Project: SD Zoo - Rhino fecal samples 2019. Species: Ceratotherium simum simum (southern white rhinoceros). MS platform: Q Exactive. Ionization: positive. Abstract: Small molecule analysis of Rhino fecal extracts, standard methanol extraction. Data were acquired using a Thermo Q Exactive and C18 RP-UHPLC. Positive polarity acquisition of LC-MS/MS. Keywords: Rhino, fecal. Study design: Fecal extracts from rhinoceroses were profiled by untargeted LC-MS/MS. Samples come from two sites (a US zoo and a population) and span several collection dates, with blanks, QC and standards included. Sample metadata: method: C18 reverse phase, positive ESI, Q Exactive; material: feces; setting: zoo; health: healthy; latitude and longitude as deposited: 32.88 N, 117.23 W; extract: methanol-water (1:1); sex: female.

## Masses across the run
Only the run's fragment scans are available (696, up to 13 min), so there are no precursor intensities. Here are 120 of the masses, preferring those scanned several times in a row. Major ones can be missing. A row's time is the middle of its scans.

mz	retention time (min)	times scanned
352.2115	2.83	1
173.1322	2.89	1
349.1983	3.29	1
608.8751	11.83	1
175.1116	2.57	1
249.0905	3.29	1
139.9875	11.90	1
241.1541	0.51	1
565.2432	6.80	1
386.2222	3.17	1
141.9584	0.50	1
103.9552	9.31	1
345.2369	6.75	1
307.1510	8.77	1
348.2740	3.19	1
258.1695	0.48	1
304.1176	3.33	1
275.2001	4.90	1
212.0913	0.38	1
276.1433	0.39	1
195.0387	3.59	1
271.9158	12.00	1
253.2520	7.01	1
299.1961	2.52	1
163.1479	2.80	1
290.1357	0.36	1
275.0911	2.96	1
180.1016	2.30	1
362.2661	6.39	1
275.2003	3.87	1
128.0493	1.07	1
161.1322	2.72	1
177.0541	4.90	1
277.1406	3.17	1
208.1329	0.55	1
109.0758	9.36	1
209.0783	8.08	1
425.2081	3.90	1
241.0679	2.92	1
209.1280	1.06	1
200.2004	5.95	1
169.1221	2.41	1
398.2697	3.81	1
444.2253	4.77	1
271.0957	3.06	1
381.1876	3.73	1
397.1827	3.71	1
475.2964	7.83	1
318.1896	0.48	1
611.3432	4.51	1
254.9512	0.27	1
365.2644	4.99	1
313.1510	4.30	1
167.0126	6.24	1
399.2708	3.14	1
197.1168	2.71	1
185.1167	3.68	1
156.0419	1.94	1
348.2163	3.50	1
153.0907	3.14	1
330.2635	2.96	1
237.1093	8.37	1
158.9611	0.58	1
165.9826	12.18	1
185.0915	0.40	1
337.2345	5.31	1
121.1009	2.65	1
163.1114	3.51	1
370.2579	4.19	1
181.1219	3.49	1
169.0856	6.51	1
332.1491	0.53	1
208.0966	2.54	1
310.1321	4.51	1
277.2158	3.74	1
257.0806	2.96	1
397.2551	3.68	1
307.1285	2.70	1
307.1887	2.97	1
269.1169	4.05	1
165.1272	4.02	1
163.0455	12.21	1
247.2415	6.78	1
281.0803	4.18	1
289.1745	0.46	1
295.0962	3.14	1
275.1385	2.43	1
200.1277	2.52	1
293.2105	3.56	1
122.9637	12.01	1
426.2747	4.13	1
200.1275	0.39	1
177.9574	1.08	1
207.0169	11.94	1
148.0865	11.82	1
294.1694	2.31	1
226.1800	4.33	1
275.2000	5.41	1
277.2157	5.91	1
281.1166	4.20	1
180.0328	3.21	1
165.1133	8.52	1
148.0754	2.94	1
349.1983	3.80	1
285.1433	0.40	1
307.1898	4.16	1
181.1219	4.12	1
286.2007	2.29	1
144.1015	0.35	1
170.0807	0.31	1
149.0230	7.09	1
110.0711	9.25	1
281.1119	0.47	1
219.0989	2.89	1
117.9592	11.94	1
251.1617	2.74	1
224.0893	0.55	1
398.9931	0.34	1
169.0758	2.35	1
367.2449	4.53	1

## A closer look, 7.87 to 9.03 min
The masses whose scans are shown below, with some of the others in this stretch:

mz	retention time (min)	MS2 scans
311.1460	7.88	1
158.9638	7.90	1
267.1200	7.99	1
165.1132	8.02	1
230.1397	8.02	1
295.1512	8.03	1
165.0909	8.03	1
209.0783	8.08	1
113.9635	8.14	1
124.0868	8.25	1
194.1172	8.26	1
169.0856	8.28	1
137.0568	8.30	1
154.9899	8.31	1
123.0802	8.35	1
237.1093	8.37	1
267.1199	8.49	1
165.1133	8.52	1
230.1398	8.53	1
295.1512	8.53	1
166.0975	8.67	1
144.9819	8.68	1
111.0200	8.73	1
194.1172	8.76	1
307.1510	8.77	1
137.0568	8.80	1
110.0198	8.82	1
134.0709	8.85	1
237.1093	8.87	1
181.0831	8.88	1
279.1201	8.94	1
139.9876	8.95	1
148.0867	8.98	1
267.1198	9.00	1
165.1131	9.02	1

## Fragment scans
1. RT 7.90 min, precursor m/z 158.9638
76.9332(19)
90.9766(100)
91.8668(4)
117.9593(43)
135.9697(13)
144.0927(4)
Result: Reads as salt cluster ion.

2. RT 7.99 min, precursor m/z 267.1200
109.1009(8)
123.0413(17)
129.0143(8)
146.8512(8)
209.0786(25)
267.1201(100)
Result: Best ion formula, uncertain: C12H20NaO5+.
Peaks:
109.1009 = C8H13+
123.0413 = C5H8NaO2+
209.0786 = C9H14NaO4+ (loss of C3H6O)
267.1201 = C12H20NaO5+ (precursor)

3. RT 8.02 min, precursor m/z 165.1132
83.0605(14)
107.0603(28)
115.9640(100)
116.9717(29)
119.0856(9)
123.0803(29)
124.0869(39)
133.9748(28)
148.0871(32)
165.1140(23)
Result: Best ion formula, uncertain: C8H13N4+.

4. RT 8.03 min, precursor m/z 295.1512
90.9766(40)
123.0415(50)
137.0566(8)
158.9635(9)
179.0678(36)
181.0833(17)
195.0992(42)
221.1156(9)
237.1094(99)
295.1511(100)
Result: Best ion formula, uncertain: C14H24NaO5+.
Peaks:
123.0415 = C5H8NaO2+
137.0566 = C6H10NaO2+
179.0678 = C8H12NaO3+
181.0833 = C8H14NaO3+
195.0992 = C9H16NaO3+
237.1094 = C11H18NaO4+ (loss of C3H6O)
295.1511 = C14H24NaO5+ (precursor)

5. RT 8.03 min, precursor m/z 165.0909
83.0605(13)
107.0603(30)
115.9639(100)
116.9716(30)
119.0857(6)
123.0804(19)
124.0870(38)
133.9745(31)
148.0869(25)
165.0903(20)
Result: C10H13O2+; most likely C10H12O2 as [M+H]+. No structure assigned. Much of the strong signal is not assigned to this ion.

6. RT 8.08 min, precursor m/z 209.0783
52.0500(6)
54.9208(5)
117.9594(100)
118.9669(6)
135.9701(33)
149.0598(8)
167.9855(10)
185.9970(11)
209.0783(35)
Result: Best ion formula, uncertain: C9H14NaO4+. May be an in-source fragment. Much of the strong signal is not assigned to this ion.

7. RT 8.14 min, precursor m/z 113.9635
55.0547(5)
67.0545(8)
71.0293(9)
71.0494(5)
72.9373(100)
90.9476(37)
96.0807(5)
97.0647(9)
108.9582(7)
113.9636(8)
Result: Probably not a sample metabolite as such: iron adduct ion, FeC2H4NO+.

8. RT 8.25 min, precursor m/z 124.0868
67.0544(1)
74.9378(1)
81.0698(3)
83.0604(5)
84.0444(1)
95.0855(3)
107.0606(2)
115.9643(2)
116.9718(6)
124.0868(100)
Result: Ion formula C6H10N3+; adduct and structure open.

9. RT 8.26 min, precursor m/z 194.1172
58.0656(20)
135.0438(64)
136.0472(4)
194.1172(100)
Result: [M]+ of C11H16NO2; best candidate, uncertain: (4-carboxyphenyl)methyl-trimethylazanium, C[N+](C)(C)Cc1ccc(C(=O)O)cc1.
Peaks:
58.0656 = C3H8N+
135.0438 = C8H7O2+ (loss of C3H9N)
194.1172 = C11H16NO2+ (precursor)
Ranked candidates for C11H16NO2 [M]+:
(4-carboxyphenyl)methyl-trimethylazanium, C[N+](C)(C)Cc1ccc(C(=O)O)cc1: 0.56
(3-carboxyphenyl)methyl-trimethylazanium, C[N+](C)(C)Cc1cccc(C(=O)O)c1: 0.06
something else: 0.38

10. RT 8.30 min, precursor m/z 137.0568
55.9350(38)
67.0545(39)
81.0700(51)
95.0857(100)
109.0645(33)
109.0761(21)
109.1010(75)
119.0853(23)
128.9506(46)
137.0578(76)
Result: Best ion formula, uncertain: C6H10NaO2+. May be an in-source fragment.

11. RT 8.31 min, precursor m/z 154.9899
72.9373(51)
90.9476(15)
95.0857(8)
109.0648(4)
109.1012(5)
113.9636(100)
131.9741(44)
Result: Reads as inorganic or metal-containing ion.

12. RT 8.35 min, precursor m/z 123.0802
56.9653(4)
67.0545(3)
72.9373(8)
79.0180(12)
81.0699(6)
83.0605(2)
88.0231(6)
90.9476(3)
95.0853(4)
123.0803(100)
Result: C8H11O+; most likely C8H10O as [M+H]+. No structure assigned.

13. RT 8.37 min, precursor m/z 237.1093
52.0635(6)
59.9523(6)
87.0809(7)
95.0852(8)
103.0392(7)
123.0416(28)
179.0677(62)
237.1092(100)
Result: Best ion formula, uncertain: C11H18NaO4+.
Peaks:
87.0809 = C5H11O+
95.0852 = C7H11+
103.0392 = C4H7O3+
123.0416 = C5H8NaO2+
179.0677 = C8H12NaO3+ (loss of C3H6O)
237.1092 = C11H18NaO4+ (precursor)

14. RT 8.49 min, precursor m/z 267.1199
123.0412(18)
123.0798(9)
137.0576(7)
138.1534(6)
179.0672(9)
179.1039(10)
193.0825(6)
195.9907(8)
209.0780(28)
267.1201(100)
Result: C12H20NaO5+; most likely C12H20O5 as [M+Na]+. No structure assigned.
Peaks:
123.0412 = C5H8NaO2+
123.0798 = C8H11O+
137.0576 = C6H10NaO2+
179.0672 = C8H12NaO3+ (loss of C4H8O2)
179.1039 = C9H16NaO2+ (loss of C3H4O3)
193.0825 = C9H14NaO3+ (loss of C3H6O2)
209.0780 = C9H14NaO4+ (loss of C3H6O)
267.1201 = C12H20NaO5+ (precursor)

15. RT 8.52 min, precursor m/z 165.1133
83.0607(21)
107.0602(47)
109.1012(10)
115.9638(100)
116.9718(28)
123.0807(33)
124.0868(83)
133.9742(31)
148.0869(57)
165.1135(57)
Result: Best ion formula, uncertain: C8H13N4+.
Peaks:
83.0607 = C4H7N2+ (loss of C4H6N2)
107.0602 = C6H7N2+ (loss of C2H6N2)
124.0868 = C6H10N3+ (loss of C2H3N)
148.0869 = C8H10N3+ (loss of NH3)
165.1135 = C8H13N4+ (precursor)

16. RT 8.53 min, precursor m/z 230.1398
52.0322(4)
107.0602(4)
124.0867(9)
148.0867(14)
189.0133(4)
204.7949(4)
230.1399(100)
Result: Best ion formula, uncertain: C12H16N5+.
Peaks:
107.0602 = C6H7N2+
124.0867 = C6H10N3+
148.0867 = C8H10N3+ (loss of C4H6N2)
230.1399 = C12H16N5+ (precursor)

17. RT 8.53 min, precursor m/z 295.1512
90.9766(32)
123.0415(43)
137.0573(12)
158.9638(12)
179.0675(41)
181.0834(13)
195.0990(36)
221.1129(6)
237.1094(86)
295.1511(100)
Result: Best ion formula, uncertain: C14H24NaO5+.
Peaks:
123.0415 = C5H8NaO2+
137.0573 = C6H10NaO2+
179.0675 = C8H12NaO3+
181.0834 = C8H14NaO3+
195.0990 = C9H16NaO3+
237.1094 = C11H18NaO4+ (loss of C3H6O)
295.1511 = C14H24NaO5+ (precursor)

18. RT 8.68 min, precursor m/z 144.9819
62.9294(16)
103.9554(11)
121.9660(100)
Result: Reads as inorganic or metal-containing ion.

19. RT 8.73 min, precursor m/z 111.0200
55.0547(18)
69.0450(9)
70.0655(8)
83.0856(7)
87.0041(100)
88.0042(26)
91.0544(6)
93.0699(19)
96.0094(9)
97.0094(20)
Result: No confident match or formula.

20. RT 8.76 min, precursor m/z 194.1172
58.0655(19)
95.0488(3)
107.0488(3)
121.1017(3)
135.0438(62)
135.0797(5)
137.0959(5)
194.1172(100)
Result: [M]+ of C11H16NO2; best candidate, uncertain: (4-carboxyphenyl)methyl-trimethylazanium, C[N+](C)(C)Cc1ccc(C(=O)O)cc1.
Peaks:
58.0655 = C3H8N+
95.0488 = C6H7O+ (loss of C5H9NO)
107.0488 = C7H7O+ (loss of C4H9NO)
121.1017 = C9H13+ (loss of C2H3NO2)
135.0438 = C8H7O2+ (loss of C3H9N)
135.0797 = C9H11O+ (loss of C2H5NO)
137.0959 = C9H13O+ (loss of C2H3NO)
194.1172 = C11H16NO2+ (precursor)
Ranked candidates for C11H16NO2 [M]+:
(4-carboxyphenyl)methyl-trimethylazanium, C[N+](C)(C)Cc1ccc(C(=O)O)cc1: 0.56
(3-carboxyphenyl)methyl-trimethylazanium, C[N+](C)(C)Cc1cccc(C(=O)O)c1: 0.06
something else: 0.38

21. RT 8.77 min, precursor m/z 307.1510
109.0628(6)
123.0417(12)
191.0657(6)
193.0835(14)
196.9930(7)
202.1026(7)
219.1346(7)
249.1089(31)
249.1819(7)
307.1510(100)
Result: C15H24NaO5+; most likely C15H24O5 as [M+Na]+. No structure assigned.
Peaks:
109.0628 = C5H10NaO+
123.0417 = C5H8NaO2+
193.0835 = C9H14NaO3+
219.1346 = C12H20NaO2+ (loss of C3H4O3)
249.1089 = C12H18NaO4+ (loss of C3H6O)
307.1510 = C15H24NaO5+ (precursor)

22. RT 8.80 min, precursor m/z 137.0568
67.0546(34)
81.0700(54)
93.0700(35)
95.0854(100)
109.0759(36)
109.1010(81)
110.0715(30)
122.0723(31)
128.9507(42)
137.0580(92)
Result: Best ion formula, uncertain: C6H10NaO2+. May be an in-source fragment.

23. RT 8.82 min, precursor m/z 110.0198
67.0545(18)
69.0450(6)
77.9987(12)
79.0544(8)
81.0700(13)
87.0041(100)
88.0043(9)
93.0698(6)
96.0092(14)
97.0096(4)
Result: No annotation.

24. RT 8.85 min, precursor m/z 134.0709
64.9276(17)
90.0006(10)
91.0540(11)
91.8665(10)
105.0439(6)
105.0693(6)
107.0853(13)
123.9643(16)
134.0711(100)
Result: Best ion formula, uncertain: C7H8N3+. This scan alone may not settle the call.

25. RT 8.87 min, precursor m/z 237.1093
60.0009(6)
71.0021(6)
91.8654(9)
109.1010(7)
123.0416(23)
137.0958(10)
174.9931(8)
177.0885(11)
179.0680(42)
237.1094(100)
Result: C11H18NaO4+; most likely C11H18O4 as [M+Na]+. No structure assigned.
Peaks:
109.1010 = C8H13+
123.0416 = C5H8NaO2+
137.0958 = C9H13O+
177.0885 = C9H14NaO2+ (loss of C2H4O2)
179.0680 = C8H12NaO3+ (loss of C3H6O)
237.1094 = C11H18NaO4+ (precursor)

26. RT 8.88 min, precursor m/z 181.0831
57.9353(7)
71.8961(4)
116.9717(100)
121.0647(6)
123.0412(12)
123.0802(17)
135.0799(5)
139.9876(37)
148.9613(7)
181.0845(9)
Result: Best ion formula, uncertain: C8H14NaO3+. May be an in-source fragment. Much of the strong signal is not assigned to this ion.

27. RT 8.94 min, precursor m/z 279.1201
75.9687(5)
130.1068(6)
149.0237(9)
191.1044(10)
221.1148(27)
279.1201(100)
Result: Best ion formula, uncertain: C13H20NaO5+. This scan alone may not settle the call.
Peaks:
149.0237 = C8H5O3+
191.1044 = C10H16NaO2+ (loss of C3H4O3)
221.1148 = C11H18NaO3+ (loss of C2H2O2)
279.1201 = C13H20NaO5+ (precursor)

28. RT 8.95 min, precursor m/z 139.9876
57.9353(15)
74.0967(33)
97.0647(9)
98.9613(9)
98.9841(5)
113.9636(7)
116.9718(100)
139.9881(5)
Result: Reads as inorganic or metal-containing ion.

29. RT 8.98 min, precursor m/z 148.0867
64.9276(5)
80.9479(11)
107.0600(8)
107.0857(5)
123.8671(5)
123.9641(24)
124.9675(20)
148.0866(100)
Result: Best ion formula, uncertain: C8H10N3+.

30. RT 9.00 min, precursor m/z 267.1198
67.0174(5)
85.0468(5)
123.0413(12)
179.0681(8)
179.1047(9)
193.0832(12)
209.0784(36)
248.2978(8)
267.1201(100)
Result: C12H20NaO5+; most likely C12H20O5 as [M+Na]+. No structure assigned.
Peaks:
67.0174 = C4H3O+
123.0413 = C5H8NaO2+
179.0681 = C8H12NaO3+ (loss of C4H8O2)
179.1047 = C9H16NaO2+ (loss of C3H4O3)
193.0832 = C9H14NaO3+ (loss of C3H6O2)
209.0784 = C9H14NaO4+ (loss of C3H6O)
267.1201 = C12H20NaO5+ (precursor)

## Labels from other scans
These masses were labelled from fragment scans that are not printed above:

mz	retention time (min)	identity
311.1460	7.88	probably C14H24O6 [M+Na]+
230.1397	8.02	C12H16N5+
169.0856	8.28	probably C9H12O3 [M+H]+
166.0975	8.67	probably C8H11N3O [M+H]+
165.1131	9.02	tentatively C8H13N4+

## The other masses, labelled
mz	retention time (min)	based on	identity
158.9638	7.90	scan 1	probably a salt cluster ion
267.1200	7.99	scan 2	tentatively C12H20NaO5+
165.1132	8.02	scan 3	tentatively C8H13N4+
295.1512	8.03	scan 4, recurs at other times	tentatively C14H24NaO5+ (perhaps background, or a peak's tail)
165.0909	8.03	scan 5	probably C10H12O2 [M+H]+ (the spectrum may be mixed)
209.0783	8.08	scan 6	tentatively C9H14NaO4+ (the spectrum may be mixed)
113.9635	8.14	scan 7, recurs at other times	probably an iron adduct ion (perhaps background, or a peak's tail)
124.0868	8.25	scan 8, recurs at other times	probably C6H10N3+ (perhaps background, or a peak's tail)
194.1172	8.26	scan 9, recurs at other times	tentatively (4-carboxyphenyl)methyl-trimethylazanium, C11H16NO2 [M]+, usually a lab contaminant (perhaps background, or a peak's tail)
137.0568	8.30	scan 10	tentatively C6H10NaO2+
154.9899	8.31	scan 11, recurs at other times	probably an inorganic or metal-containing ion (perhaps background, or a peak's tail)
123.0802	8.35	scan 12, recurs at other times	probably C8H10O [M+H]+ (perhaps background, or a peak's tail)
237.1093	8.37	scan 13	tentatively C11H18NaO4+
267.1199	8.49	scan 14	probably C12H20O5 [M+Na]+
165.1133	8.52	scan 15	tentatively C8H13N4+
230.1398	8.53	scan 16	tentatively C12H16N5+
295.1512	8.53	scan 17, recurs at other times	tentatively C14H24NaO5+ (perhaps background, or a peak's tail)
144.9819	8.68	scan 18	probably an inorganic or metal-containing ion
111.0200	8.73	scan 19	not assigned
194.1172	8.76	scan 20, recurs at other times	tentatively (4-carboxyphenyl)methyl-trimethylazanium, C11H16NO2 [M]+, usually a lab contaminant (perhaps background, or a peak's tail)
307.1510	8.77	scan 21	probably C15H24O5 [M+Na]+
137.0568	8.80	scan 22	tentatively C6H10NaO2+
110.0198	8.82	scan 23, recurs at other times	not assigned (perhaps background, or a peak's tail)
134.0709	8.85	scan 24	tentatively C7H8N3+
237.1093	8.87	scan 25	probably C11H18O4 [M+Na]+
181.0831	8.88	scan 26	tentatively C8H14NaO3+ (the spectrum may be mixed)
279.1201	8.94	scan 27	tentatively C13H20NaO5+
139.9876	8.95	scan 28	probably an inorganic or metal-containing ion
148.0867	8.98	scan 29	tentatively C8H10N3+
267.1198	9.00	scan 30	probably C12H20O5 [M+Na]+